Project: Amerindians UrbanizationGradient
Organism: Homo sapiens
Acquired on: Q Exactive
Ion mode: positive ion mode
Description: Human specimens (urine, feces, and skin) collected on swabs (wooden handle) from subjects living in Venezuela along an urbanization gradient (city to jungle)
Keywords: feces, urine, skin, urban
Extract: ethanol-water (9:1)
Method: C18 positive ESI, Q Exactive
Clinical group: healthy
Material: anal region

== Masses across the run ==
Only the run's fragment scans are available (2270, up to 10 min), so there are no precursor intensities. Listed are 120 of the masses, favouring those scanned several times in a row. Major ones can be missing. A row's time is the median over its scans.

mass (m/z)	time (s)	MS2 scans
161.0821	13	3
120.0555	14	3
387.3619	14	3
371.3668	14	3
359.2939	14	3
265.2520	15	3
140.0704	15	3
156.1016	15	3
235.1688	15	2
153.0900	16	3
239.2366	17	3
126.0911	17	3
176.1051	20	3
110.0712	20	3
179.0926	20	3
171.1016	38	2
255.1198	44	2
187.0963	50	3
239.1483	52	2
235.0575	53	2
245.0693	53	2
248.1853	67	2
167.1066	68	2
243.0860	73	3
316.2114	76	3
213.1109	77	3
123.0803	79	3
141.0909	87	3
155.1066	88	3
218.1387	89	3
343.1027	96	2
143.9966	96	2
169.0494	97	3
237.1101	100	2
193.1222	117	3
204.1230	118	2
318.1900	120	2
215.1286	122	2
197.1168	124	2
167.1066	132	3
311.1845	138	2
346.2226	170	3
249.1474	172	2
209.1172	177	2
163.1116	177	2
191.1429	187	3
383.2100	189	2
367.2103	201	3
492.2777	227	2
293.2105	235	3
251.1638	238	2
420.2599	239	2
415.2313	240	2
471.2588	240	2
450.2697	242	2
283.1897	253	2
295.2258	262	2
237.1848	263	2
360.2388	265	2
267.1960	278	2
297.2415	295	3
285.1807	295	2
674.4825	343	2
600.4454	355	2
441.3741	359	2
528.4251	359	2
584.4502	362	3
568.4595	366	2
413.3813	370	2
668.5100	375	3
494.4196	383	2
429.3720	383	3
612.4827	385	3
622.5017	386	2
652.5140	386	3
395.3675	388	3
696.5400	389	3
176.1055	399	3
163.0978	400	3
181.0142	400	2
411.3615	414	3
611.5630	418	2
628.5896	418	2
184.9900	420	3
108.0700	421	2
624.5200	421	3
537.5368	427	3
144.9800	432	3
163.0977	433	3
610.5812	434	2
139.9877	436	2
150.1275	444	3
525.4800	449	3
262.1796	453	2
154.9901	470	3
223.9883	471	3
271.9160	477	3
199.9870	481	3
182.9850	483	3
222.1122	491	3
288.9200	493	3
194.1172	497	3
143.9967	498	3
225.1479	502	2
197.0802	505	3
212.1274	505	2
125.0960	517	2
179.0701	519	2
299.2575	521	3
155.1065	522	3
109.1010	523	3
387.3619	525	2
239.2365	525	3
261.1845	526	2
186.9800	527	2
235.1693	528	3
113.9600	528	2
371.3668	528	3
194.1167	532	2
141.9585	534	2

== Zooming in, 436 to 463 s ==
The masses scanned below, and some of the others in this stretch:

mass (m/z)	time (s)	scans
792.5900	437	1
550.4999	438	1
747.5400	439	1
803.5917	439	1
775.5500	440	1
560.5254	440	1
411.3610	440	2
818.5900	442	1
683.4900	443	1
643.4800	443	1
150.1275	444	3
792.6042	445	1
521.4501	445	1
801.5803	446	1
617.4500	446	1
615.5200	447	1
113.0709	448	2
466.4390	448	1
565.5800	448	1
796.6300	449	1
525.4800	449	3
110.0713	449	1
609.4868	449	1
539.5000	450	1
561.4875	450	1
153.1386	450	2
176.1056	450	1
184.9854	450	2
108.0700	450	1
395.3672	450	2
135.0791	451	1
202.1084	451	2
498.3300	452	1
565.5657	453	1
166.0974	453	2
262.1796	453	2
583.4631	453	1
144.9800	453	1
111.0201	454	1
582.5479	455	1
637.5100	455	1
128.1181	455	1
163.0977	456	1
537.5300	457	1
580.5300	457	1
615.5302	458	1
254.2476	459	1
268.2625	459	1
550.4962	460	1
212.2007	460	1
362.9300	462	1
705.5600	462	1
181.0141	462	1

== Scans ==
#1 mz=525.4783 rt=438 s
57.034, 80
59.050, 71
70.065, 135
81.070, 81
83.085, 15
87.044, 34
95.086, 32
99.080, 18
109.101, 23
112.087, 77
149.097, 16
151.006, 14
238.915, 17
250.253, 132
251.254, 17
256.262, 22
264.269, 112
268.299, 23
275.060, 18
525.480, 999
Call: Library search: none. Tentative formulas, best first: C35H61N2O+ 0.45. Fragments with one fitting formula: 149.097 C10H13O+, 109.101 C8H13+, 95.086 C7H11+, 87.044 C4H7O2+, 83.085 C6H11+, 81.070 C6H9+, 70.065 C4H8N+, 59.050 C3H7O+, 57.034 C3H5O+.

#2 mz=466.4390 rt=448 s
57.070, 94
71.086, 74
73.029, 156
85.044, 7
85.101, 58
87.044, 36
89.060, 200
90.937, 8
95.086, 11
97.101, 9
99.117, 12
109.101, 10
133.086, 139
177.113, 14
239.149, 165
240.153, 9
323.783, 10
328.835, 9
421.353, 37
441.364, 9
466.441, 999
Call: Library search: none. No formula scored well. Fragments with one fitting formula: 99.117 C7H15+, 95.086 C7H11+, 89.060 C4H9O2+, 87.044 C4H7O2+, 85.101 C6H13+, 73.029 C3H5O2+, 71.086 C5H11+, 57.070 C4H9+.

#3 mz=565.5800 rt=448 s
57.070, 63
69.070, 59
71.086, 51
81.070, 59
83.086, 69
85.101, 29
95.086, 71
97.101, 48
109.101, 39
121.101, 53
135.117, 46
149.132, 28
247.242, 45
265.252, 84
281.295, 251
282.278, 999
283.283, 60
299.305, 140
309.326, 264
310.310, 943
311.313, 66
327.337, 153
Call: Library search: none. No formula scored well. Fragments with one fitting formula: 95.086 C7H11+, 83.086 C6H11+, 81.070 C6H9+, 71.086 C5H11+, 69.070 C5H9+, 57.070 C4H9+.

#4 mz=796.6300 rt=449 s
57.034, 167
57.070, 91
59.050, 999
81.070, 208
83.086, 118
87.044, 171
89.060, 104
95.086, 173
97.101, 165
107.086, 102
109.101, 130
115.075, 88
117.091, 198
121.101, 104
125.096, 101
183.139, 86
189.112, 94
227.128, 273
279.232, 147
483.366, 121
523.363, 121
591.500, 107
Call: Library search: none. No formula scored well. Fragments with one fitting formula: 117.091 C6H13O2+, 109.101 C8H13+, 107.086 C8H11+, 97.101 C7H13+, 95.086 C7H11+, 89.060 C4H9O2+, 87.044 C4H7O2+, 83.086 C6H11+, 81.070 C6H9+, 59.050 C3H7O+, 57.070 C4H9+, 57.034 C3H5O+.

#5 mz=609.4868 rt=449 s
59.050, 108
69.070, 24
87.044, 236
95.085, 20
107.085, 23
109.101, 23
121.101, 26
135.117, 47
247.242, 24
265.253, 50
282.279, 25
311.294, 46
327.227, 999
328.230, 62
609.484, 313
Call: Best ion formula, uncertain: C38H66NaO4+. This ion alone may not settle the call.

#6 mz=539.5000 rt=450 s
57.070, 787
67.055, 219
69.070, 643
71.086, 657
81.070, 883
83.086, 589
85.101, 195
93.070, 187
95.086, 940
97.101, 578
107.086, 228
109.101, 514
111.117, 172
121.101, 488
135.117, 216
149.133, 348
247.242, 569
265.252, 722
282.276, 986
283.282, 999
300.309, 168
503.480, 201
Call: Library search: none. No formula scored well. Precursor loses 2 H2O to 503.480. Fragments with one fitting formula: 149.133 C11H17+, 135.117 C10H15+, 111.117 C8H15+, 109.101 C8H13+, 107.086 C8H11+, 97.101 C7H13+, 95.086 C7H11+, 93.070 C7H9+, 85.101 C6H13+, 83.086 C6H11+, 81.070 C6H9+, 71.086 C5H11+, 69.070 C5H9+, 67.055 C5H7+, 57.070 C4H9+.

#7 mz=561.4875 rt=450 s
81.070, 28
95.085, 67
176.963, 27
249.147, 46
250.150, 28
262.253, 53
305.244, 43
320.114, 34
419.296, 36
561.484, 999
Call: Best ion formula, uncertain: C36H65O4+.

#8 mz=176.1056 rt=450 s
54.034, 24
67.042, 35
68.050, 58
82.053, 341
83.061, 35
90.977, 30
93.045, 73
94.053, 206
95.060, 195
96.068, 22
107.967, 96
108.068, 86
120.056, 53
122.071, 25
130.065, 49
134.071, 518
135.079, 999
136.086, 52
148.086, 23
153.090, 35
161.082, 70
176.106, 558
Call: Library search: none. No formula scored well. Fragments with one fitting formula: 120.056 C6H6N3+, 68.050 C4H6N+.

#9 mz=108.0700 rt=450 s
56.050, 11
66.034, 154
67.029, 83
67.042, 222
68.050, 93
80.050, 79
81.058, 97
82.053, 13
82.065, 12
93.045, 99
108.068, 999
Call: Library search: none. No formula scored well. Fragments with one fitting formula: 93.045 C5H5N2+, 80.050 C5H6N+, 68.050 C4H6N+, 67.029 C3H3N2+, 66.034 C4H4N+.

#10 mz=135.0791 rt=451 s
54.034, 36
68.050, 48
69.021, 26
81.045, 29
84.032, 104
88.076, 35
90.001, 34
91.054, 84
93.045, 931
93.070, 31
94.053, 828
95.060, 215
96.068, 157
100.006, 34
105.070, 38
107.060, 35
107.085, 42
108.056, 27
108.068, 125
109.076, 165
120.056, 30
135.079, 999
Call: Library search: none. No formula scored well. Precursor loses HCN to 108.068. Fragments with one fitting formula: 95.060 C5H7N2+, 93.045 C5H5N2+, 91.054 C7H7+, 68.050 C4H6N+.

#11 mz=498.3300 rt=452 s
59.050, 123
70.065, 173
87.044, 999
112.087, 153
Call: Best ion formula, uncertain: C23H48NO10+. A better scan would help confirm this. (p = 0.71).
Assigned peaks: 87.044 = C4H7O2+ | 59.050 = C3H7O+

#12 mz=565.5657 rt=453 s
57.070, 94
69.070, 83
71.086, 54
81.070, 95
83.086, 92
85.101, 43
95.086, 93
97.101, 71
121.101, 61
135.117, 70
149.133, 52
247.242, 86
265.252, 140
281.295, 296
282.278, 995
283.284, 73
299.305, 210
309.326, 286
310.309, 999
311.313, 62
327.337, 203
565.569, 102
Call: [M+H]+ of C36H72N2O2; probably N-[2-(hexadecanoylamino)ethyl]octadecanamide, CCCCCCCCCCCCCCCCCC(=O)NCCNC(=O)CCCCCCCCCCCCCCC or a near isomer. (p = 0.71).
Assigned peaks: 565.569 = C36H73N2O2+ (precursor) | 327.337 = C20H43N2O+ | 310.309 = C20H40NO+ | 309.326 = C20H41N2+ | 299.305 = C18H39N2O+ | 282.278 = C18H36NO+ | 281.295 = C18H37N2+ | 265.252 = C18H33O+ | 247.242 = C18H31+ | 149.133 = C11H17+ | 135.117 = C10H15+ | 97.101 = C7H13+ | 95.086 = C7H11+ | 85.101 = C6H13+ | 83.086 = C6H11+ | 81.070 = C6H9+ | 71.086 = C5H11+ | 69.070 = C5H9+ | 57.070 = C4H9+

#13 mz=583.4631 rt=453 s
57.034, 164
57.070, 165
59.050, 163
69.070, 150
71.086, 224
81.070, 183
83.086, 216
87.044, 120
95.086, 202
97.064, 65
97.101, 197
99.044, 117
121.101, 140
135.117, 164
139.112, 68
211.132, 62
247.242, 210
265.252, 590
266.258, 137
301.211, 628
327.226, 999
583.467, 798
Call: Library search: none. No formula scored well. Fragments with one fitting formula: 139.112 C9H15O+, 135.117 C10H15+, 97.101 C7H13+, 95.086 C7H11+, 87.044 C4H7O2+, 83.086 C6H11+, 81.070 C6H9+, 71.086 C5H11+, 69.070 C5H9+, 59.050 C3H7O+, 57.070 C4H9+, 57.034 C3H5O+.

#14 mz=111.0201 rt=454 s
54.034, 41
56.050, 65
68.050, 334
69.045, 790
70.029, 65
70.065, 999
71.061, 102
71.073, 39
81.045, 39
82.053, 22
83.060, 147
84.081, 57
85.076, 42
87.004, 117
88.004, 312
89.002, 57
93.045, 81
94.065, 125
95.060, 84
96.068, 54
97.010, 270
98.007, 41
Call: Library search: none. No formula scored well.

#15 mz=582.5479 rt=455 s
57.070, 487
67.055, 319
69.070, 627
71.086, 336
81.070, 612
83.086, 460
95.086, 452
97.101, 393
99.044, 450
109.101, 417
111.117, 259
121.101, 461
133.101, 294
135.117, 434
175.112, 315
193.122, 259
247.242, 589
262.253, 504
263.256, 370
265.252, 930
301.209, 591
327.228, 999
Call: Composition C36H72NO4+; not identified further. (p = 0.99).
Assigned peaks: 265.252 = C18H33O+ | 262.253 = C18H32N+ | 247.242 = C18H31+ | 193.122 = C12H17O2+ | 175.112 = C12H15O+ | 135.117 = C10H15+ | 111.117 = C8H15+ | 109.101 = C8H13+ | 99.044 = C5H7O2+ | 97.101 = C7H13+ | 95.086 = C7H11+ | 83.086 = C6H11+ | 81.070 = C6H9+ | 71.086 = C5H11+ | 69.070 = C5H9+ | 67.055 = C5H7+ | 57.070 = C4H9+

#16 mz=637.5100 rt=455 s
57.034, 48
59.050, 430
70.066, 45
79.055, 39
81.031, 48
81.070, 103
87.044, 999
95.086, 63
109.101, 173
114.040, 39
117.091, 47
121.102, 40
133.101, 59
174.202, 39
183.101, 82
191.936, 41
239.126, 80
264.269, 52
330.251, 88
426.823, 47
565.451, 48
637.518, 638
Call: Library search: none. No formula scored well. Fragments with one fitting formula: 109.101 C8H13+, 95.086 C7H11+, 87.044 C4H7O2+, 81.070 C6H9+, 59.050 C3H7O+.

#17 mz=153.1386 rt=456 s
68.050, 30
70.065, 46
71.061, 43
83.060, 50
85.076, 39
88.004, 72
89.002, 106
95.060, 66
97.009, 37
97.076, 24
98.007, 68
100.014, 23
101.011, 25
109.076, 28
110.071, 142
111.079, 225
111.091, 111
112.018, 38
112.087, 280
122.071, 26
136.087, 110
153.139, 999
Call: Composition C9H17N2+; not identified further. A better scan would help confirm this.

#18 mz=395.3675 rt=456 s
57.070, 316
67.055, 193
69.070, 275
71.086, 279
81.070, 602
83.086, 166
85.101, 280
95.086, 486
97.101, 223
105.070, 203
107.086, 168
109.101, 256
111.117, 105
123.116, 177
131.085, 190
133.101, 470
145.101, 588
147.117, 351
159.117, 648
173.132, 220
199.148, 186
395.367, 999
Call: Ion C29H47+, likely [M+H-2H2O]+ of C29H50O2; structure open. (p = 0.85). Class: Steroids and steroid derivatives.
Assigned peaks: 395.367 = C29H47+ (precursor) | 199.148 = C15H19+ | 173.132 = C13H17+ | 159.117 = C12H15+ | 147.117 = C11H15+ | 145.101 = C11H13+ | 131.085 = C10H11+ | 123.116 = C9H15+ | 111.117 = C8H15+ | 109.101 = C8H13+ | 107.086 = C8H11+ | 105.070 = C8H9+ | 97.101 = C7H13+ | 95.086 = C7H11+ | 85.101 = C6H13+ | 83.086 = C6H11+ | 81.070 = C6H9+ | 71.086 = C5H11+ | 69.070 = C5H9+ | 67.055 = C5H7+ | 57.070 = C4H9+

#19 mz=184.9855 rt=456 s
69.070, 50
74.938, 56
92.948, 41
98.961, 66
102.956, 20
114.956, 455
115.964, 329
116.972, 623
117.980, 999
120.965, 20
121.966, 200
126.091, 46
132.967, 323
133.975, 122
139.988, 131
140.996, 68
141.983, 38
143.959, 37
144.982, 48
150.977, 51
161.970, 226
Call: Reads as inorganic or metal-containing ion. (p = 0.80)

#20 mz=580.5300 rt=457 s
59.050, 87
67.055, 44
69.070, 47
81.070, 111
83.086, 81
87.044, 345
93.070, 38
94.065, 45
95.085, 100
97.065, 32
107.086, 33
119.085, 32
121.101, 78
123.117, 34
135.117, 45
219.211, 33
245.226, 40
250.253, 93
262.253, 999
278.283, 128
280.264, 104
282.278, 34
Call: Ion C36H70NO4+, likely [M+H]+ of C36H69NO4; structure open. (p = 0.95). Class: Fatty Acyls.
Assigned peaks: 280.264 = C18H34NO+ | 278.283 = C19H36N+ | 262.253 = C18H32N+ | 250.253 = C17H32N+ | 135.117 = C10H15+ | 95.085 = C7H11+ | 94.065 = C6H8N+ | 87.044 = C4H7O2+ | 83.086 = C6H11+ | 81.070 = C6H9+ | 69.070 = C5H9+ | 67.055 = C5H7+ | 59.050 = C3H7O+

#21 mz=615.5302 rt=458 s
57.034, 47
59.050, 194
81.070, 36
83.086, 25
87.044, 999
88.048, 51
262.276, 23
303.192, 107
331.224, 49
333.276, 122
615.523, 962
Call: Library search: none. Tentative formulas, best first: C35H71N2O6+ 0.87. Under C35H71N2O6+: assigned ions: 333.276 C17H37N2O4+, 331.224 C16H31N2O5+, 303.192 C14H27N2O5+, 87.044 C4H7O2+, 59.050 C3H7O+, 57.034 C3H5O+.

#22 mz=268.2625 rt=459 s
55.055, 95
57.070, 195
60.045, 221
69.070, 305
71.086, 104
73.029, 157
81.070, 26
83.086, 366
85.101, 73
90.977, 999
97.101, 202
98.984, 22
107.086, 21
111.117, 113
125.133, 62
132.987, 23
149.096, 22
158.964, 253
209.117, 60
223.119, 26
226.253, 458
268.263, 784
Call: Best ion formula, uncertain: C17H34NO+. (p = 0.80).
Assigned peaks: 268.263 = C17H34NO+ (precursor) | 226.253 = C15H32N+ | 125.133 = C9H17+ | 111.117 = C8H15+ | 97.101 = C7H13+ | 85.101 = C6H13+ | 83.086 = C6H11+ | 71.086 = C5H11+ | 69.070 = C5H9+ | 60.045 = C2H6NO+ | 57.070 = C4H9+ | 55.055 = C4H7+
Possible structures for C17H33NO [M+H]+ (probability): N-[(E)-pentadec-2-enyl]acetamide, CCCCCCCCCCCCC=CCNC(C)=O 0.37 | something else 0.63

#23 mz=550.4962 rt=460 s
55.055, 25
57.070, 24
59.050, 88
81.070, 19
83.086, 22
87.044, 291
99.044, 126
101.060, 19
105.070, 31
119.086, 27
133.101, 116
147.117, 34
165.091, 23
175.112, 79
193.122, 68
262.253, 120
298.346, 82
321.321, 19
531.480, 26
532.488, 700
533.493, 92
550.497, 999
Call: Level 4: C31H69NO4P+.
Assigned peaks: 550.497 = C31H69NO4P+ (precursor) | 532.488 = C31H67NO3P+ | 298.346 = C20H44N+ | 262.253 = C18H32N+ | 147.117 = C11H15+ | 105.070 = C8H9+ | 59.050 = C3H7O+

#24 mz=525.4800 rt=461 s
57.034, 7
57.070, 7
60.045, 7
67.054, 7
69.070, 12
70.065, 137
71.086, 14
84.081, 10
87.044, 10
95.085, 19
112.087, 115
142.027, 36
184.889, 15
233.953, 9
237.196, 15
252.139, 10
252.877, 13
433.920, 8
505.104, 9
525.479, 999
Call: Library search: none. No formula scored well. Fragments with one fitting formula: 112.087 C5H10N3+, 95.085 C7H11+, 87.044 C4H7O2+, 84.081 C5H10N+, 71.086 C5H11+, 70.065 C4H8N+, 69.070 C5H9+, 67.054 C5H7+, 60.045 C2H6NO+, 57.070 C4H9+.

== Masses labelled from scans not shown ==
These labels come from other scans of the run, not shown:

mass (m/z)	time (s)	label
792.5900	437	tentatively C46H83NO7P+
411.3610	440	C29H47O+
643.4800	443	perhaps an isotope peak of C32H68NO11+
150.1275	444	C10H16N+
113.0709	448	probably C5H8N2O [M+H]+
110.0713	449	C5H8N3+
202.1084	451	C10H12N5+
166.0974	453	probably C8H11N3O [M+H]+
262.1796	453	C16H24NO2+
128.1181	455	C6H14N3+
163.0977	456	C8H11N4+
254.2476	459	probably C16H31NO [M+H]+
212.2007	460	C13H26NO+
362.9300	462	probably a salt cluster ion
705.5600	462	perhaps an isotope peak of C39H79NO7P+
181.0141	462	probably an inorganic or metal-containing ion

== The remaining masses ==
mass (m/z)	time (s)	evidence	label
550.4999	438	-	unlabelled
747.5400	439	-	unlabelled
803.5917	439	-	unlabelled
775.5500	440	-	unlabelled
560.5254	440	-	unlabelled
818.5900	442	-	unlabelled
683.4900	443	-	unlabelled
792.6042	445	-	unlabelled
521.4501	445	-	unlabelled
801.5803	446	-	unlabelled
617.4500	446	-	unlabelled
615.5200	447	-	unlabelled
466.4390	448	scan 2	unlabelled
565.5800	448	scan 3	unlabelled
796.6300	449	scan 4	unlabelled
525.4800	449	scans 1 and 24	unlabelled
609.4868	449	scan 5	tentatively C38H66NaO4+
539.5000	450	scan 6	unlabelled
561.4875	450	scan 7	tentatively C36H65O4+
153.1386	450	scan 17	probably C9H17N2+
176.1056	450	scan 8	unlabelled
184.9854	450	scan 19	probably an inorganic or metal-containing ion
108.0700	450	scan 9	unlabelled
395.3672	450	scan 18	probably C29H50O2 [M+H-2H2O]+
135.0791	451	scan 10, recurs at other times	unlabelled (perhaps background, or a peak's tail)
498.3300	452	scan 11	tentatively C23H48NO10+
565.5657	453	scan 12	likely N-[2-(hexadecanoylamino)ethyl]octadecanamide or an isomer, C36H72N2O2 [M+H]+, usually a lab contaminant
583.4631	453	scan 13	unlabelled
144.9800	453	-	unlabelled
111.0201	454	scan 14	unlabelled
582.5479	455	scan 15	C36H72NO4+
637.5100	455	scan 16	unlabelled
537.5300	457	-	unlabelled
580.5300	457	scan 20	probably C36H69NO4 [M+H]+
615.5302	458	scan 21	unlabelled
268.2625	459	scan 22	tentatively C17H34NO+
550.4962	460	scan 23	C31H69NO4P+